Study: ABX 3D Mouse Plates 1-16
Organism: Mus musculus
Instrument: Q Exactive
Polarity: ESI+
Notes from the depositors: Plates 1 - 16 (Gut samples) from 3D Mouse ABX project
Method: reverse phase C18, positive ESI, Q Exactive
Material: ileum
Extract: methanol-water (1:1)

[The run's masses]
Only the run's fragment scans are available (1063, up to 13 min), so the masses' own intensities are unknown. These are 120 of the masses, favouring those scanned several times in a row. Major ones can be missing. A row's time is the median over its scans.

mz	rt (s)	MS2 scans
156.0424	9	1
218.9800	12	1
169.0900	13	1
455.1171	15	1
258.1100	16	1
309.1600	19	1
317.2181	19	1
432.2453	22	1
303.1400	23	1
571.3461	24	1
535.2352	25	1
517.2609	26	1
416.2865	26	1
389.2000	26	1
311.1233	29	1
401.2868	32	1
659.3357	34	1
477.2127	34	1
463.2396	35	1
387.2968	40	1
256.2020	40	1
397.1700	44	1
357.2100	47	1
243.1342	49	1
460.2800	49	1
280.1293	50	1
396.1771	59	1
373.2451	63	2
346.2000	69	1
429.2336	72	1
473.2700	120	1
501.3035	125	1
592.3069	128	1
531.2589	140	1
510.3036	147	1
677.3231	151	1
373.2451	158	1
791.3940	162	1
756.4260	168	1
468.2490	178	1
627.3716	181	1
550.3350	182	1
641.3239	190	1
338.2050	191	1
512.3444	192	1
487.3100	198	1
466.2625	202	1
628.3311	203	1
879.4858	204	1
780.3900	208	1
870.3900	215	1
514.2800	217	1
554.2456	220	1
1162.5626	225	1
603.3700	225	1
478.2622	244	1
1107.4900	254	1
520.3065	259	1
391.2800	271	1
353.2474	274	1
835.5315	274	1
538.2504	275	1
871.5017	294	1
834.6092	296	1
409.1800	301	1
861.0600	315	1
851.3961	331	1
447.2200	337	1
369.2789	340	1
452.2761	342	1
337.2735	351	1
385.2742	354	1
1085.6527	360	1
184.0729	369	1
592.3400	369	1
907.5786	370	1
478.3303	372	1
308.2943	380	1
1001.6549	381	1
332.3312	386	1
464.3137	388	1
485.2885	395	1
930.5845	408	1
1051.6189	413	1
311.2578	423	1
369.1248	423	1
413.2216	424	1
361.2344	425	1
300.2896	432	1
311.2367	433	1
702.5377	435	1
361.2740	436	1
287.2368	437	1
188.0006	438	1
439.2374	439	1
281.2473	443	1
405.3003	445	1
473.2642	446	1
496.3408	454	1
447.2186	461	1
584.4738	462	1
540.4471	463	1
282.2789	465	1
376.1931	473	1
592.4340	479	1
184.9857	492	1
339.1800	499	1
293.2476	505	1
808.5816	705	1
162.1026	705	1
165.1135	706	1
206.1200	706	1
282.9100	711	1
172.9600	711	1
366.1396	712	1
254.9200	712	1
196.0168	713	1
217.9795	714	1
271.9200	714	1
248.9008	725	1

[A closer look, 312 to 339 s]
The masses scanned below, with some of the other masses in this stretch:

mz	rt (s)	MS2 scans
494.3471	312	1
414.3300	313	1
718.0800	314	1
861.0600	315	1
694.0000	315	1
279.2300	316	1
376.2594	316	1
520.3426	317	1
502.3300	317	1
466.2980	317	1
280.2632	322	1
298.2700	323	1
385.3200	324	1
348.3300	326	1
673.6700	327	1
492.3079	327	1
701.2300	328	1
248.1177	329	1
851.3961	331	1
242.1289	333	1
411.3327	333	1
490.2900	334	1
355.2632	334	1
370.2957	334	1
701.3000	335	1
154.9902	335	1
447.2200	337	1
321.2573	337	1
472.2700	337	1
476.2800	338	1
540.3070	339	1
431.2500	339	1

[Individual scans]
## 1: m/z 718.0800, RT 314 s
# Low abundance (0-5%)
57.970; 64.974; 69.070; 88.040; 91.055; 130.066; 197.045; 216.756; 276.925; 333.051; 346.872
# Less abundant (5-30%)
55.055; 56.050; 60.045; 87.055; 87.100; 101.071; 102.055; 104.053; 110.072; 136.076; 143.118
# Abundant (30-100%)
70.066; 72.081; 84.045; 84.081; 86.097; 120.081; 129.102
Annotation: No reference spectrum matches. No confident formula. Small ions: 143.118 C7H15N2O+, 136.076 C8H10NO+, 129.102 C6H13N2O+, 120.081 C8H10N+, 110.072 C5H8N3+, 102.055 C4H8NO2+, 101.071 C4H9N2O+, 87.055 C3H7N2O+, 86.097 C5H12N+, 84.081 C5H10N+, 84.045 C4H6NO+, 72.081 C4H10N+, 70.066 C4H8N+, 60.045 C2H6NO+, 56.050 C3H6N+, 55.055 C4H7+.

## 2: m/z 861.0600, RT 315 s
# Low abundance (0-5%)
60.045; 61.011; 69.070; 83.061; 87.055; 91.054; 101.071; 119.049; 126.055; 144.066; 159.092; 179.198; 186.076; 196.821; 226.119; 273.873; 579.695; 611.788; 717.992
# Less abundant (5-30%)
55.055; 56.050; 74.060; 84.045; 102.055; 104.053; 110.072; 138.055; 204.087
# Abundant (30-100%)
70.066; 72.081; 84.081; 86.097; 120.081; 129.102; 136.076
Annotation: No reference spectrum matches. No confident formula. Small ions: 138.055 C7H8NO2+, 136.076 C8H10NO+, 129.102 C6H13N2O+, 120.081 C8H10N+, 110.072 C5H8N3+, 102.055 C4H8NO2+, 86.097 C5H12N+, 84.081 C5H10N+, 84.045 C4H6NO+, 74.060 C3H8NO+, 72.081 C4H10N+, 70.066 C4H8N+, 56.050 C3H6N+, 55.055 C4H7+.

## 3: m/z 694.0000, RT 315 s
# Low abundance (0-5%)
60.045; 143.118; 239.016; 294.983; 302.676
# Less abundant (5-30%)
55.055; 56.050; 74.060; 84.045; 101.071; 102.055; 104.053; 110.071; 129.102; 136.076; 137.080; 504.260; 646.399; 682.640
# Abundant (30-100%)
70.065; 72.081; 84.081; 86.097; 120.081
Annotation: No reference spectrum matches. No confident formula. Small ions: 136.076 C8H10NO+, 129.102 C6H13N2O+, 120.081 C8H10N+, 110.071 C5H8N3+, 102.055 C4H8NO2+, 101.071 C4H9N2O+, 86.097 C5H12N+, 84.081 C5H10N+, 84.045 C4H6NO+, 74.060 C3H8NO+, 72.081 C4H10N+, 70.065 C4H8N+, 56.050 C3H6N+, 55.055 C4H7+.

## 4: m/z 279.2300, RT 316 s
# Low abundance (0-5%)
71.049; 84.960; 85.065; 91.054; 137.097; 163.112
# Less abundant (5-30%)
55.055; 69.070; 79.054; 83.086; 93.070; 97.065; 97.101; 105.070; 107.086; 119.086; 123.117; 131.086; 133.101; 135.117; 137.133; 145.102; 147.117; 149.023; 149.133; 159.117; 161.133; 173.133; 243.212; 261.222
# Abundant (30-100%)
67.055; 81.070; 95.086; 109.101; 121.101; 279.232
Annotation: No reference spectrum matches. No confident formula. Small ions: 149.133 C11H17+, 147.117 C11H15+, 135.117 C10H15+, 107.086 C8H11+, 105.070 C8H9+, 97.101 C7H13+, 95.086 C7H11+, 93.070 C7H9+, 83.086 C6H11+, 79.054 C6H7+, 69.070 C5H9+, 67.055 C5H7+, 55.055 C4H7+.

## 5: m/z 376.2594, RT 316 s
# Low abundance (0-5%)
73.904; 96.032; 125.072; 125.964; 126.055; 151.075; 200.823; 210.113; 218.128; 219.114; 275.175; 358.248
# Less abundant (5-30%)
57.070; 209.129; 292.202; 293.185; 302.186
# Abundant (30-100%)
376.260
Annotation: Likely CC(C)(C)C(=O)Nc1cc(NC(=O)C(C)(C)C)cc(NC(=O)C(C)(C)C)c1 (C21H33N3O3, [M+H]+).
Ranked candidates for C21H33N3O3 [M+H]+:
- CC(C)(C)C(=O)Nc1cc(NC(=O)C(C)(C)C)cc(NC(=O)C(C)(C)C)c1: 0.74
- other: 0.26
Fragment ions:
- 57.070 C4H9+ from *C(C)(C)C
- 126.055 C6H8NO2+
- 151.075 C9H11O2+
- 209.129 C11H17N2O2+
- 210.113 C11H16NO3+
- 218.128 C12H16N3O+
- 219.114 C12H15N2O2+
- 275.175 C16H23N2O2+ from *c1cc(NC(=O)C(C)(C)C)cc(NC(=O)C(C)(C)C)c1
- 292.202 C16H26N3O2+ from *Nc1cc(NC(=O)C(C)(C)C)cc(NC(=O)C(C)(C)C)c1
- 302.186 C17H24N3O2+
- 358.248 C21H32N3O2+
- 376.260 C21H34N3O3+ precursor

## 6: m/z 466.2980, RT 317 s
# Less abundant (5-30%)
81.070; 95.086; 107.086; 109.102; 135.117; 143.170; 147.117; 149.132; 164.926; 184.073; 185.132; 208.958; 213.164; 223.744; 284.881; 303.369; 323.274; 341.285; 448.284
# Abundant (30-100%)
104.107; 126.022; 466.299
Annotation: Likely Taurolithocholic acid, CC(CCC(=O)NCCS(=O)(=O)O)C1CCC2C3CCC4CC(O)CCC4(C)C3CCC12C or a close isomer (C26H45NO5S, [M+H-H2O]+).
Ranked candidates:
- Taurolithocholic acid, CC(CCC(=O)NCCS(=O)(=O)O)C1CCC2C3CCC4CC(O)CCC4(C)C3CCC12C as [M+H-H2O]+: 0.26
- CC(CCC(=O)O)C1CCC2C3CCC4CC(NCCS(=O)(=O)O)CCC4(C)C3CCC12C as [M+H-H2O]+: 0.08
- CC(CCC(=O)NCCS(=O)(=O)O)C1CCC2C3CCC4CC(O)CCC4(C)C3CC(C)C12 as [M+H-H2O]+: 0.03
- CC(CCC(=O)NCCS(=O)(=O)O)C1CCC2C3C=CC4CCCCC4(C)C3CCC12C as [M+H]+ (in silico): 0.03
- other: 0.60
Fragment ions:
- 81.070 C6H9+
- 95.086 C7H11+
- 104.107 C5H14NO+
- 107.086 C8H11+
- 109.102 C8H13+
- 126.022 C2H8NO3S+
- 135.117 C10H15+
- 147.117 C11H15+
- 149.132 C11H17+
- 185.132 C14H17+
- 213.164 C16H21+
- 323.274 C24H35+
- 341.285 C24H37O+
- 466.299 C26H44NO4S+ precursor

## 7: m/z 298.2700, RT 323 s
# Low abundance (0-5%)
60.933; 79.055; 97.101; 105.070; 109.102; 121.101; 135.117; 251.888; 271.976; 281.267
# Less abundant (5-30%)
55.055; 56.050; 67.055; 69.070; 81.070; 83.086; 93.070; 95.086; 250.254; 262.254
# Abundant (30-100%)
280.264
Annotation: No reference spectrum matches. No confident formula. Small ions: 95.086 C7H11+, 93.070 C7H9+, 83.086 C6H11+, 81.070 C6H9+, 69.070 C5H9+, 67.055 C5H7+, 56.050 C3H6N+, 55.055 C4H7+.

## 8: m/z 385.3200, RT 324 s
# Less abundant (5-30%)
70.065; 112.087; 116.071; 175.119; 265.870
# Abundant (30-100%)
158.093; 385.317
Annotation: [M+H]+ of C20H40N4O3; a weak lead is C14:0 N-Acyl Arginine, CCCCCCCCCCCCCC(=O)NC(CCCN=C(N)N)C(=O)O or something close to it.
Fragment ions:
- 70.065 C4H8N+
- 112.087 C5H10N3+
- 116.071 C5H10NO2+
- 158.093 C6H12N3O2+
- 175.119 C6H15N4O2+
- 385.317 C20H41N4O3+ precursor

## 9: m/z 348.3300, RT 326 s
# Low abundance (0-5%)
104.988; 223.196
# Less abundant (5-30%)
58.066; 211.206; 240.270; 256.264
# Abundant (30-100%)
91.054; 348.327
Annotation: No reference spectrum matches. No confident formula. Small ions: 91.054 C7H7+, 58.066 C3H8N+.

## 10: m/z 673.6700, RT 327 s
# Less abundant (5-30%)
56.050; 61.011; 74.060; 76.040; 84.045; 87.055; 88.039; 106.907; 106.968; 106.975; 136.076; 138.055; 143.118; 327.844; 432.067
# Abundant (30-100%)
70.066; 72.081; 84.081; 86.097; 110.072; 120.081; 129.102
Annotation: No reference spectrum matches. No confident formula. Small ions: 143.118 C7H15N2O+, 138.055 C7H8NO2+, 136.076 C8H10NO+, 120.081 C8H10N+, 110.072 C5H8N3+, 88.039 C3H6NO2+, 87.055 C3H7N2O+, 86.097 C5H12N+, 84.081 C5H10N+, 84.045 C4H6NO+, 76.040 C2H6NO2+, 74.060 C3H8NO+, 72.081 C4H10N+, 70.066 C4H8N+, 56.050 C3H6N+.

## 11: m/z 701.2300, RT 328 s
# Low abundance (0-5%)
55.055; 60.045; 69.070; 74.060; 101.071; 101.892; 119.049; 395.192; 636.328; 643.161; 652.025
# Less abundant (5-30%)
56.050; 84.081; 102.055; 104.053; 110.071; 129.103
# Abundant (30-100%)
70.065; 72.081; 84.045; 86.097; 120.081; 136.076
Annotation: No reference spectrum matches. Formula candidates: C32H37N4O14+, score 0.08. Small ions: 136.076 C8H10NO+, 129.103 C6H13N2O+, 120.081 C8H10N+, 110.071 C5H8N3+, 102.055 C4H8NO2+, 86.097 C5H12N+, 84.081 C5H10N+, 84.045 C4H6NO+, 72.081 C4H10N+, 70.065 C4H8N+, 56.050 C3H6N+.

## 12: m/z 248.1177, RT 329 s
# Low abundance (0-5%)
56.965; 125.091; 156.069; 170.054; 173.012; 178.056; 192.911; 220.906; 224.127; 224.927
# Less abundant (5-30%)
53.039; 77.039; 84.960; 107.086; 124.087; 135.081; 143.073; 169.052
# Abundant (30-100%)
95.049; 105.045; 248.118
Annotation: Ion formula C16H14N3+; adduct and structure open.

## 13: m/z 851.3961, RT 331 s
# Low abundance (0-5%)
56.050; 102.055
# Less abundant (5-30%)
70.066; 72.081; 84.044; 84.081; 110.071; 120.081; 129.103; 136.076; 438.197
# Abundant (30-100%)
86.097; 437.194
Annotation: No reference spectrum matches. No confident formula. Small ions: 136.076 C8H10NO+, 129.103 C6H13N2O+, 120.081 C8H10N+, 110.071 C5H8N3+, 86.097 C5H12N+, 84.081 C5H10N+, 84.044 C4H6NO+, 72.081 C4H10N+, 70.066 C4H8N+.

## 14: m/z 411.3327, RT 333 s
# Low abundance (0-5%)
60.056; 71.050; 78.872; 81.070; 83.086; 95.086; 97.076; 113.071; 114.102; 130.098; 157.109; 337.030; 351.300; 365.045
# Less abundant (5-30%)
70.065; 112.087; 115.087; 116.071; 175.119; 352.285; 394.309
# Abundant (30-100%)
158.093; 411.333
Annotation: Tentatively the lipid FA 16:1 amide of arginine (C22H42N4O3, [M+H]+).
Fragment ions:
- 70.065 C4H8N+
- 81.070 C6H9+
- 83.086 C6H11+
- 95.086 C7H11+
- 97.076 C5H9N2+
- 112.087 C5H10N3+
- 114.102 C5H12N3+
- 115.087 C5H11N2O+
- 116.071 C5H10NO2+
- 130.098 C5H12N3O+
- 157.109 C6H13N4O+
- 158.093 C6H12N3O2+
- 175.119 C6H15N4O2+
- 351.300 C21H39N2O2+
- 352.285 C21H38NO3+
- 411.333 C22H43N4O3+ precursor

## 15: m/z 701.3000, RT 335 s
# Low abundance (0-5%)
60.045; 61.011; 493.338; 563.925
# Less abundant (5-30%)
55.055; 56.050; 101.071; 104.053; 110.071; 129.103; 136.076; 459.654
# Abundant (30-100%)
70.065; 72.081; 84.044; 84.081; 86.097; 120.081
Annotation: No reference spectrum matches. No confident formula. Small ions: 136.076 C8H10NO+, 129.103 C6H13N2O+, 120.081 C8H10N+, 110.071 C5H8N3+, 101.071 C4H9N2O+, 86.097 C5H12N+, 84.081 C5H10N+, 84.044 C4H6NO+, 72.081 C4H10N+, 70.065 C4H8N+, 56.050 C3H6N+, 55.055 C4H7+.

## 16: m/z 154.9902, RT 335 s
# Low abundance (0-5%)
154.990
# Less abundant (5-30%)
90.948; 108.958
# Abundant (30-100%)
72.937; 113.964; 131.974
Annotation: Reads as inorganic or metal-containing ion.

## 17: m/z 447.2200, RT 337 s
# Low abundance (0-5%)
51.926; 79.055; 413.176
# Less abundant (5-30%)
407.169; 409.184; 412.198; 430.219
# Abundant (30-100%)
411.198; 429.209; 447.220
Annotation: Ion formula probably C26H28FN4O2+. This scan alone may not settle the call.
Fragment ions:
- 411.198 C26H24FN4+
- 413.176 C25H22FN4O+
- 429.209 C26H26FN4O+
- 447.220 C26H28FN4O2+ precursor

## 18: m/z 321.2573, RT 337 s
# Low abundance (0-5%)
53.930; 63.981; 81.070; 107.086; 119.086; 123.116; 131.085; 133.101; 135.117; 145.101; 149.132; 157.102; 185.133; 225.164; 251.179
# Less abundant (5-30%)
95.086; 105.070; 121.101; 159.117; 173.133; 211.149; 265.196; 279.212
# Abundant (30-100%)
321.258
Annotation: Ion formula probably C24H33+. This scan alone may not settle the call.
Ranked candidates for C24H36O2 [M+H-2H2O]+:
- CC12CCC(O)CC1=CC(O)C1C2CCC2(C)C(C3=CCCC3)CCC12: 0.26
- CC#CC(C)(O)C1CCC2C3CC=C4CC(O)CCC4(C)C3CCC21C: 0.05
- CC12CCC(C3=CCCC3)CC1=CC(O)C1C2CCC2(C)C(O)CCC12: 0.05
- C=CCC1(O)CC2C3CC=C4CC(O)CCC4(C)C3CCC2(C)C1=CC: 0.03
- other: 0.61
Fragment ions:
- 81.070 C6H9+
- 95.086 C7H11+
- 105.070 C8H9+
- 107.086 C8H11+
- 119.086 C9H11+
- 121.101 C9H13+
- 131.085 C10H11+
- 133.101 C10H13+
- 135.117 C10H15+
- 145.101 C11H13+
- 149.132 C11H17+
- 157.102 C12H13+
- 159.117 C12H15+
- 173.133 C13H17+
- 185.133 C14H17+
- 211.149 C16H19+
- 225.164 C17H21+
- 251.179 C19H23+
- 265.196 C20H25+
- 279.212 C21H27+
- 321.258 C24H33+ precursor

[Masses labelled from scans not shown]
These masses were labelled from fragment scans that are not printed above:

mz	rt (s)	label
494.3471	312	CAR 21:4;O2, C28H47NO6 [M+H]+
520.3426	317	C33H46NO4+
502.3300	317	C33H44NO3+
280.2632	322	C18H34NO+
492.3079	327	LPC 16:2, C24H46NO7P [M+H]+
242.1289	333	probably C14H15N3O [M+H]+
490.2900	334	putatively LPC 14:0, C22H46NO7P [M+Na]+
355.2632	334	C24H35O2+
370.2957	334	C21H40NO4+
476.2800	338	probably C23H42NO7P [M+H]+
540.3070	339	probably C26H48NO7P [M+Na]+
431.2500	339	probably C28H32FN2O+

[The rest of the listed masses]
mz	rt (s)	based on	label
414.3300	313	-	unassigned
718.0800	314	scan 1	unassigned
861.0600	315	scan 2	unassigned
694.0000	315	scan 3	unassigned
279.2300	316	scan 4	unassigned
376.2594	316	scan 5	likely CC(C)(C)C(=O)Nc1cc(NC(=O)C(C)(C)C)cc(NC(=O)C(C)(C)C)c1, C21H33N3O3 [M+H]+, usually a lab contaminant
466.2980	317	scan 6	likely Taurolithocholic acid or an isomer, C26H45NO5S [M+H-H2O]+
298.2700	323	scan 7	unassigned
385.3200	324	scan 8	tentatively C14:0 N-Acyl Arginine or an isomer, C20H40N4O3 [M+H]+
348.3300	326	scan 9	unassigned
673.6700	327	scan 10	unassigned
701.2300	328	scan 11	unassigned
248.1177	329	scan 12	probably C16H14N3+
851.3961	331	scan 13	unassigned
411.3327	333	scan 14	tentatively FA 16:1 amide of arginine, C22H42N4O3 [M+H]+
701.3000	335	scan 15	unassigned
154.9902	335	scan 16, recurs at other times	probably an inorganic or metal-containing ion (perhaps background, or a peak's tail)
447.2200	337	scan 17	tentatively C26H28FN4O2+
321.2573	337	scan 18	tentatively C24H33+
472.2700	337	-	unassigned